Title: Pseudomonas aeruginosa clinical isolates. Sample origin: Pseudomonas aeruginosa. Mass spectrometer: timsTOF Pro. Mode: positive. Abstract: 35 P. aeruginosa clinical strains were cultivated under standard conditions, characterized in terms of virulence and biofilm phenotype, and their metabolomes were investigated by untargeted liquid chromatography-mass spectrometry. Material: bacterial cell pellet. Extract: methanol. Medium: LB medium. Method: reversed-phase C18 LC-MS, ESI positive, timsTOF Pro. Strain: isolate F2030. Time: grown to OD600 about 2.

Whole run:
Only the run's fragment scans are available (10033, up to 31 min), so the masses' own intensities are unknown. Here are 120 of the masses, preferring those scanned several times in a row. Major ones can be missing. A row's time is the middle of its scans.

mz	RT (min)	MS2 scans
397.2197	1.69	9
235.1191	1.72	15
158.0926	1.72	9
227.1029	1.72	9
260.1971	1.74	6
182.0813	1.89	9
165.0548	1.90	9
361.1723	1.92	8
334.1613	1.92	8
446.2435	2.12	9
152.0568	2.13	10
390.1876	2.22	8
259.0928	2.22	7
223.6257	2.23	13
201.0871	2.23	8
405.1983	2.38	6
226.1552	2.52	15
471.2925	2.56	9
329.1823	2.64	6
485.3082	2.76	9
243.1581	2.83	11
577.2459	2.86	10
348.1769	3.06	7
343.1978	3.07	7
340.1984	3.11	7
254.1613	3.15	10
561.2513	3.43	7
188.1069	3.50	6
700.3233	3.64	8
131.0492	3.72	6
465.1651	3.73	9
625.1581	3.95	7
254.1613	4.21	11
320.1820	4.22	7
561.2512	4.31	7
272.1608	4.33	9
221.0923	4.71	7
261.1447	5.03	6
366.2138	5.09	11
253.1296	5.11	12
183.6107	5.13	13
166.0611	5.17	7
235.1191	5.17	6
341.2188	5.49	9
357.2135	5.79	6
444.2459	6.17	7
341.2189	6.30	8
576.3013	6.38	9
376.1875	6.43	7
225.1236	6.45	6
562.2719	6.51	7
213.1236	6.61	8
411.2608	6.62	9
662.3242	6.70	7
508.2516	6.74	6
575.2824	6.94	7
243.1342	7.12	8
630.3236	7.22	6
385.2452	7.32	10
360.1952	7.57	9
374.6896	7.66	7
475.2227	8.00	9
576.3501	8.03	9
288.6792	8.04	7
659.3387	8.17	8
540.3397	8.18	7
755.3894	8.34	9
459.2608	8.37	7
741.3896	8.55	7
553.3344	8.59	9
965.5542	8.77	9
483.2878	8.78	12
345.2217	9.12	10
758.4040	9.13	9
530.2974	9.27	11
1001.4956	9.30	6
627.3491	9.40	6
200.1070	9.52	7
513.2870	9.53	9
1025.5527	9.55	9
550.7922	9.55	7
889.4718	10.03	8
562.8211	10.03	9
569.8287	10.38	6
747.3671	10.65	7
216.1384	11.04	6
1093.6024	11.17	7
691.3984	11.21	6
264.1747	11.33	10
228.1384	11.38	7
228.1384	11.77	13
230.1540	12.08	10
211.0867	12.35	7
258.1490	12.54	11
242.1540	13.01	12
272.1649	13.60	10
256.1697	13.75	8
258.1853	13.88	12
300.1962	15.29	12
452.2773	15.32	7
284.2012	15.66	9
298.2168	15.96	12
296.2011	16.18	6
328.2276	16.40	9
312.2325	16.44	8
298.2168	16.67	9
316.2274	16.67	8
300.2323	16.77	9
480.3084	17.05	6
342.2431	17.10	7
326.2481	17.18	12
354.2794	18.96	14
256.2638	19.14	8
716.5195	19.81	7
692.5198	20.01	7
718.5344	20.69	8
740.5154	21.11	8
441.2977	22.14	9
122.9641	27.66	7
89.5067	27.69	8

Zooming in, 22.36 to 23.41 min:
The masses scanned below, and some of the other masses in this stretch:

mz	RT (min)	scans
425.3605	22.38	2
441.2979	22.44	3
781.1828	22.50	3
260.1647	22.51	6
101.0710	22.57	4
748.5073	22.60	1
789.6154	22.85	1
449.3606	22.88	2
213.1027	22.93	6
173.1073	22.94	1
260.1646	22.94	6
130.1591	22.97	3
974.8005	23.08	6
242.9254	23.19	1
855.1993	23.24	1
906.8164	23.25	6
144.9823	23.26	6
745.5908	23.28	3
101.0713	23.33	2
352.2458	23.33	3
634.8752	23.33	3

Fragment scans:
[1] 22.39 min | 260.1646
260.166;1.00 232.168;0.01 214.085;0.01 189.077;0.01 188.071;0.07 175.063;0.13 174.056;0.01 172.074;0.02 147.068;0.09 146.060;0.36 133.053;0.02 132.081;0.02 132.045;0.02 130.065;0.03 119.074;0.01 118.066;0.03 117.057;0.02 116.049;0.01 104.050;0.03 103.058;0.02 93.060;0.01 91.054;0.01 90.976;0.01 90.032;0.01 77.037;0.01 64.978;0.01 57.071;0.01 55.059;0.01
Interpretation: Level 3: C16H21NO2 | [M+H]+ | 2-heptyl-3-hydroxy-4(1H)-Quinolone or isomer | CCCCCCCc1[nH]c2ccccc2c(=O)c1O. Compound class: Organoheterocyclic compounds / Quinolines and derivatives.
Fragment ions:
  m/z 260.166 precursor
  m/z 188.071 C11H10NO2+ loss of C5H12
  m/z 175.063 C10H9NO2+•
  m/z 147.068 C9H9NO+•
  m/z 146.060 C9H8NO+ loss of C7H14O
  m/z 132.081 C9H10N+ loss of C7H12O2
  m/z 132.045 C8H6NO+ loss of C8H16O
  m/z 130.065 C9H8N+ loss of C7H14O2
  m/z 118.066 C8H8N+ loss of C8H14O2
  m/z 116.049 C8H6N+ loss of C8H16O2
  m/z 104.050 C7H6N+ loss of C9H16O2
  m/z 91.054 C7H7+ loss of C9H15NO2

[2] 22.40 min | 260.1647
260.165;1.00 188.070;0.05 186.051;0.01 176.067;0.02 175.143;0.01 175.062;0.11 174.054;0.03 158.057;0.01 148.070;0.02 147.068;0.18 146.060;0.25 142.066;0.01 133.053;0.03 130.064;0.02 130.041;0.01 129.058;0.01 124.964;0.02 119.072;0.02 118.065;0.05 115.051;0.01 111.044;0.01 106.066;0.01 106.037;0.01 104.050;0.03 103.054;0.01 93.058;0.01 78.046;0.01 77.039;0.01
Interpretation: C16H21NO2, [M+H]+: 2-heptyl-3-hydroxy-4(1H)-Quinolone or an isomer (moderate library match). CCCCCCCc1[nH]c2ccccc2c(=O)c1O. Class: Quinolines and derivatives.
Fragment ions:
  m/z 260.165 precursor
  m/z 188.070 C11H10NO2+ loss of C5H12
  m/z 175.062 C10H9NO2+•
  m/z 147.068 C9H9NO+•
  m/z 146.060 C9H8NO+ loss of C7H14O
  m/z 142.066 C10H8N+ loss of C6H14O2
  m/z 133.053 C8H7NO+•
  m/z 118.065 C8H8N+ loss of C8H14O2
  m/z 104.050 C7H6N+ loss of C9H16O2
  m/z 103.054 C8H7+ loss of C8H15NO2
  m/z 77.039 C6H5+ loss of C10H17NO2

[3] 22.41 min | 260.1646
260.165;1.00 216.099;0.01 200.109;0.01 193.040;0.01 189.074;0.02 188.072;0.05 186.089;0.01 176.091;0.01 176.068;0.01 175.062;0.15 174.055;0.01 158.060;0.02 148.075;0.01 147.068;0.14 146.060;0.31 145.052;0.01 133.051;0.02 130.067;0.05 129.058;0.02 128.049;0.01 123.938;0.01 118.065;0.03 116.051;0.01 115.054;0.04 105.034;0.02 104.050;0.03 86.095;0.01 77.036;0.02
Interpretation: C16H21NO2, [M+H]+: 2-heptyl-3-hydroxy-4(1H)-Quinolone or an isomer (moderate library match). CCCCCCCc1[nH]c2ccccc2c(=O)c1O.
Fragment ions:
  m/z 260.165 precursor
  m/z 175.062 C10H9NO2+•
  m/z 174.055 C10H8NO2+ loss of C6H14
  m/z 147.068 C9H9NO+•
  m/z 146.060 C9H8NO+ loss of C7H14O
  m/z 128.049 C9H6N+ loss of C7H16O2
  m/z 118.065 C8H8N+ loss of C8H14O2
  m/z 115.054 C9H7+ loss of C7H15NO2
  m/z 105.034 C7H5O+ loss of C9H17NO
  m/z 104.050 C7H6N+ loss of C9H16O2

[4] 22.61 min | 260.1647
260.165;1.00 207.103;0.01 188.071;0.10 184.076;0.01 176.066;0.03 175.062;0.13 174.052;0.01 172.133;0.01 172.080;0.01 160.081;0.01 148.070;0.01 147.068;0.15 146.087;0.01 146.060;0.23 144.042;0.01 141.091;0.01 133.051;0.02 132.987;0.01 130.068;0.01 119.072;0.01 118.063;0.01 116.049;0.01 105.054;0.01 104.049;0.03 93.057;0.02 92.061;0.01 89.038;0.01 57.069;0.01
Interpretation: Level 3: C16H21NO2 | [M+H]+ | 2-heptyl-3-hydroxy-4(1H)-Quinolone or isomer | CCCCCCCc1[nH]c2ccccc2c(=O)c1O.
Fragment ions:
  m/z 260.165 precursor
  m/z 188.071 C11H10NO2+ loss of C5H12
  m/z 175.062 C10H9NO2+•
  m/z 147.068 C9H9NO+•
  m/z 146.060 C9H8NO+ loss of C7H14O
  m/z 104.049 C7H6N+ loss of C9H16O2

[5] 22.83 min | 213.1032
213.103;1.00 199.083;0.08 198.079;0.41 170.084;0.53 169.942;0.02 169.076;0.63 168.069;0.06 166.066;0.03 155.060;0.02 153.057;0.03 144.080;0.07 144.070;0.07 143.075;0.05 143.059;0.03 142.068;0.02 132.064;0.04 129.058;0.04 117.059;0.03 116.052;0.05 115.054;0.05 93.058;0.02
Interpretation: Harmine, C13H12N2O, [M+H]+, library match (level 2). SMILES c1(C)nccc2c1[nH]c1cc(OC)ccc12 No standard was run, so an isomer is possible. (Harmala alkaloids).
Fragment ions:
  m/z 213.103 precursor
  m/z 198.079 C12H10N2O+•
  m/z 170.084 C11H10N2+•
  m/z 169.076 C11H9N2+ loss of C2H4O
  m/z 155.060 C10H7N2+ loss of C3H6O
  m/z 144.080 C10H10N+ loss of C3H3NO
  m/z 115.054 C9H7+ loss of C4H6N2O

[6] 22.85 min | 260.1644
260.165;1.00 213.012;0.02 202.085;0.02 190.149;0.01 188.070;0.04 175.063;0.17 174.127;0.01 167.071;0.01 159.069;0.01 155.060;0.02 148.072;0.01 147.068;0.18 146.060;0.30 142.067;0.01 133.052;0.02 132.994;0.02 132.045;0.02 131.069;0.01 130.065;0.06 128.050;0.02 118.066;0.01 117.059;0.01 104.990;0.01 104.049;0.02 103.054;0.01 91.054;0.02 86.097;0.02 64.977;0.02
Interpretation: [M+H]+ of C16H21NO2. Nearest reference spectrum 2-heptyl-3-hydroxy-4(1H)-Quinolone, CCCCCCCc1[nH]c2ccccc2c(=O)c1O; the fit is partial, so an isomer is as likely.
Fragment ions:
  m/z 260.165 precursor
  m/z 188.070 C11H10NO2+ loss of C5H12
  m/z 175.063 C10H9NO2+•
  m/z 147.068 C9H9NO+•
  m/z 146.060 C9H8NO+ loss of C7H14O
  m/z 130.065 C9H8N+ loss of C7H14O2
  m/z 104.049 C7H6N+ loss of C9H16O2

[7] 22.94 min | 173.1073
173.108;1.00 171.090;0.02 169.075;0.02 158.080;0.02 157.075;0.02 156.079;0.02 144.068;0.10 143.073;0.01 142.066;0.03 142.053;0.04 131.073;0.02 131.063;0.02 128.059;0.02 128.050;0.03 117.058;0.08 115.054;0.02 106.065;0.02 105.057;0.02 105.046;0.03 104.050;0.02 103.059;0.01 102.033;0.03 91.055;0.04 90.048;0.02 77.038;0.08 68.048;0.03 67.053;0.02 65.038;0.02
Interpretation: The ion is C11H13N2+.
Fragment ions:
  m/z 173.108 precursor
  m/z 157.075 C10H9N2+ loss of CH4
  m/z 144.068 C9H8N2+•
  m/z 143.073 C10H9N+•
  m/z 142.066 C10H8N+ loss of CH5N
  m/z 131.073 C9H9N+•
  m/z 128.050 C9H6N+ loss of C2H7N
  m/z 117.058 C8H7N+•
  m/z 115.054 C9H7+ loss of C2H6N2
  m/z 106.065 C7H8N+ loss of C4H5N
  m/z 105.057 C7H7N+•
  m/z 104.050 C7H6N+ loss of C4H7N
  m/z 102.033 C7H4N+ loss of C4H9N
  m/z 91.055 C7H7+ loss of C4H6N2
  m/z 77.038 C6H5+ loss of C5H8N2
  m/z 65.038 C5H5+ loss of C6H8N2

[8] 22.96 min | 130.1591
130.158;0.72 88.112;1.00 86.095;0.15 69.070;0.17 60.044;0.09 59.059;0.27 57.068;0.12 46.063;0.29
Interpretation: The ion is C8H20N+.
Fragment ions:
  m/z 130.158 precursor
  m/z 88.112 C5H14N+ loss of C3H6
  m/z 69.070 C5H9+

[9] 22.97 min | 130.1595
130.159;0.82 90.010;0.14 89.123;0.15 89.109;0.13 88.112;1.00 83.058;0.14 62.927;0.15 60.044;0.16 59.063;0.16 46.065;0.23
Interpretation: The ion is C8H20N+. Likely class: Organonitrogen compounds.
Fragment ions:
  m/z 130.159 precursor
  m/z 88.112 C5H14N+ loss of C3H6
  m/z 46.065 C2H8N+ loss of C6H12

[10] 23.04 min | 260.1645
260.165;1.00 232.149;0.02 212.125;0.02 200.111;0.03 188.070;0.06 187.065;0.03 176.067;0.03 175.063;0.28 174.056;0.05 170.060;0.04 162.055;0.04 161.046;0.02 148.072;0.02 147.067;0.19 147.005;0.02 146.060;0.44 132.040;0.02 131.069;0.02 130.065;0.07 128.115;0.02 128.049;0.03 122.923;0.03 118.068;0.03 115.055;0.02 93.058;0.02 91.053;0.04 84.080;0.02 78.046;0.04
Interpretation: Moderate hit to 2-heptyl-3-hydroxy-4(1H)-Quinolone, CCCCCCCc1[nH]c2ccccc2c(=O)c1O; C16H21NO2 as [M+H]+. The formula is firmer than the structure. (Organoheterocyclic compounds > Quinolines and derivatives).
Fragment ions:
  m/z 260.165 precursor
  m/z 188.070 C11H10NO2+ loss of C5H12
  m/z 175.063 C10H9NO2+•
  m/z 162.055 C9H8NO2+ loss of C7H14
  m/z 147.067 C9H9NO+•
  m/z 146.060 C9H8NO+ loss of C7H14O
  m/z 130.065 C9H8N+ loss of C7H14O2
  m/z 128.049 C9H6N+ loss of C7H16O2
  m/z 115.055 C9H7+ loss of C7H15NO2
  m/z 91.053 C7H7+ loss of C9H15NO2

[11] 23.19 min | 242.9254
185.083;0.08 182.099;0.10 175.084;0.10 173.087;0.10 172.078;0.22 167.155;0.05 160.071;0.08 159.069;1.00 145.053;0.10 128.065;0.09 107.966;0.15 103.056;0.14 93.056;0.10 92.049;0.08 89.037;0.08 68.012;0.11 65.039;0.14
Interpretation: No formula scored well. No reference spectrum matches.

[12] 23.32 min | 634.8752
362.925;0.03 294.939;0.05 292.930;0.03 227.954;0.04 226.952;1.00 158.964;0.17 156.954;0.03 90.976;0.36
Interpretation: Likely salt cluster ion.

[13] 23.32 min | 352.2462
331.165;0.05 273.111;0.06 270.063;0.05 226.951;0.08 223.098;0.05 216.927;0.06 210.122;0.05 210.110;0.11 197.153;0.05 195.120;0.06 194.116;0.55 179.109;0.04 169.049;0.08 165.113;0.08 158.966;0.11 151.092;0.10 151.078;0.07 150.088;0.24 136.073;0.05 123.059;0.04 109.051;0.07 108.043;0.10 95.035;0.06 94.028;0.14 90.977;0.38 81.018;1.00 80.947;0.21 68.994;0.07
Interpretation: C18H35NNaO4+; most likely C18H35NO4 as [M+Na]+. No structure assigned.
Ranked candidates for C18H35NO4 [M+Na]+:
  0.18 CCCCCCCCC1OOC(CCCCCCCC(N)=O)O1 (in silico)
  0.82 something else
Fragment ions:
  m/z 210.110 C9H17NNaO3+ loss of C9H18O
  m/z 197.153 C12H21O2+ loss of C6H14NNaO2
  m/z 194.116 C9H17NNaO2+ loss of C9H18O2
  m/z 165.113 C7H17O4+ loss of C11H18NNa
  m/z 150.088 C7H13NNaO+
  m/z 136.073 C6H11NNaO+
  m/z 108.043 C6H6NO+
  m/z 95.035 C2H7O4+
  m/z 68.994 CH2NaO2+

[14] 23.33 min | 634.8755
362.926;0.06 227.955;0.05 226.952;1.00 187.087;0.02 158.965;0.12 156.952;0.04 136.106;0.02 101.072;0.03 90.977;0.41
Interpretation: Likely salt cluster ion.

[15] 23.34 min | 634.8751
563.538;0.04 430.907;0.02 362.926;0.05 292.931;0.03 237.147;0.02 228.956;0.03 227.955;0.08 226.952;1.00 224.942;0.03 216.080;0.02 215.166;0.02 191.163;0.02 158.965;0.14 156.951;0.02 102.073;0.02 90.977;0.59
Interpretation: Likely salt cluster ion.

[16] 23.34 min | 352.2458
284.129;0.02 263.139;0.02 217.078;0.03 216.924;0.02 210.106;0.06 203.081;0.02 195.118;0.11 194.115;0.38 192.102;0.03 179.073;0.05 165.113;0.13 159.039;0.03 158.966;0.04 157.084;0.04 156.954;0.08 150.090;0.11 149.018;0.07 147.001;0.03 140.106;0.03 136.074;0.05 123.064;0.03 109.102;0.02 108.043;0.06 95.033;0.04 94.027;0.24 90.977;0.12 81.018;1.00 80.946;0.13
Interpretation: C18H35NNaO4+; most likely C18H35NO4 as [M+Na]+. No structure assigned.
Ranked candidates for C18H35NO4 [M+Na]+:
  0.19 CCCCCCCCC1OOC(CCCCCCCC(N)=O)O1 (in silico)
  0.81 something else
Fragment ions:
  m/z 194.115 C9H17NNaO2+ loss of C9H18O2
  m/z 165.113 C7H17O4+ loss of C11H18NNa
  m/z 150.090 C7H13NNaO+
  m/z 136.074 C6H11NNaO+
  m/z 108.043 C4H7NNaO+
  m/z 94.027 C3H5NNaO+

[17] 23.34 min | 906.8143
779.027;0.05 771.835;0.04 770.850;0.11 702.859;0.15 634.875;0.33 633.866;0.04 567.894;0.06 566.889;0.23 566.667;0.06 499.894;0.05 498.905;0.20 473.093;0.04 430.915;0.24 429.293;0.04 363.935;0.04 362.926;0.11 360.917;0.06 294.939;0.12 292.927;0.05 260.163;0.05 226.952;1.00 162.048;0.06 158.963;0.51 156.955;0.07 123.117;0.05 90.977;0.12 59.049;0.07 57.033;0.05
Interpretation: Fragments with one fitting formula: 123.117 C9H15+, 59.049 C3H7O+, 57.033 C3H5O+. No formula scored well. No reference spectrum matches.

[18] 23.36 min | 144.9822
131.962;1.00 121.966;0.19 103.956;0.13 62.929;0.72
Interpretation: Likely inorganic or metal-containing ion.

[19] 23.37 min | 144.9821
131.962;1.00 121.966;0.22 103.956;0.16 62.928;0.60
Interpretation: Likely inorganic or metal-containing ion.

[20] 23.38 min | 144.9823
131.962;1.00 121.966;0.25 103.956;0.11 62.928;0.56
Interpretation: Likely inorganic or metal-containing ion.

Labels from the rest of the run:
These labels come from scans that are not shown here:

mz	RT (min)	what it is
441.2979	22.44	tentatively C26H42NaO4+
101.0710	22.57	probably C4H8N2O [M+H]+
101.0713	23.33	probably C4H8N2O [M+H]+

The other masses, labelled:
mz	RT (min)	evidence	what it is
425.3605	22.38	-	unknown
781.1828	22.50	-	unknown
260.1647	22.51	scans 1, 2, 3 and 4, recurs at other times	tentatively 2-heptyl-3-hydroxy-4(1H)-Quinolone or an isomer, C16H21NO2 [M+H]+ (perhaps background, or a peak's tail)
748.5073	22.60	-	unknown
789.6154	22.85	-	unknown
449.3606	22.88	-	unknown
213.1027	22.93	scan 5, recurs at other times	putatively Harmine, C13H12N2O [M+H]+ (perhaps background, or a peak's tail)
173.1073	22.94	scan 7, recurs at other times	C11H13N2+ (perhaps background, or a peak's tail)
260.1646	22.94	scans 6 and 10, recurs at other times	tentatively 2-heptyl-3-hydroxy-4(1H)-Quinolone or an isomer, C16H21NO2 [M+H]+ (perhaps background, or a peak's tail)
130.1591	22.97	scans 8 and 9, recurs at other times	C8H20N+ (perhaps background, or a peak's tail)
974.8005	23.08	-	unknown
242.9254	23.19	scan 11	unknown
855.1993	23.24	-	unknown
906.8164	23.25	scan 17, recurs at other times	unknown (perhaps background, or a peak's tail)
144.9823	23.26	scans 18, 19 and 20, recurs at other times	probably an inorganic or metal-containing ion (perhaps background, or a peak's tail)
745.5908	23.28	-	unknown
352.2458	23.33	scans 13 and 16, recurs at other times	probably C18H35NO4 [M+Na]+ (perhaps background, or a peak's tail)
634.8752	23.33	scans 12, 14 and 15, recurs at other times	probably a salt cluster ion (perhaps background, or a peak's tail)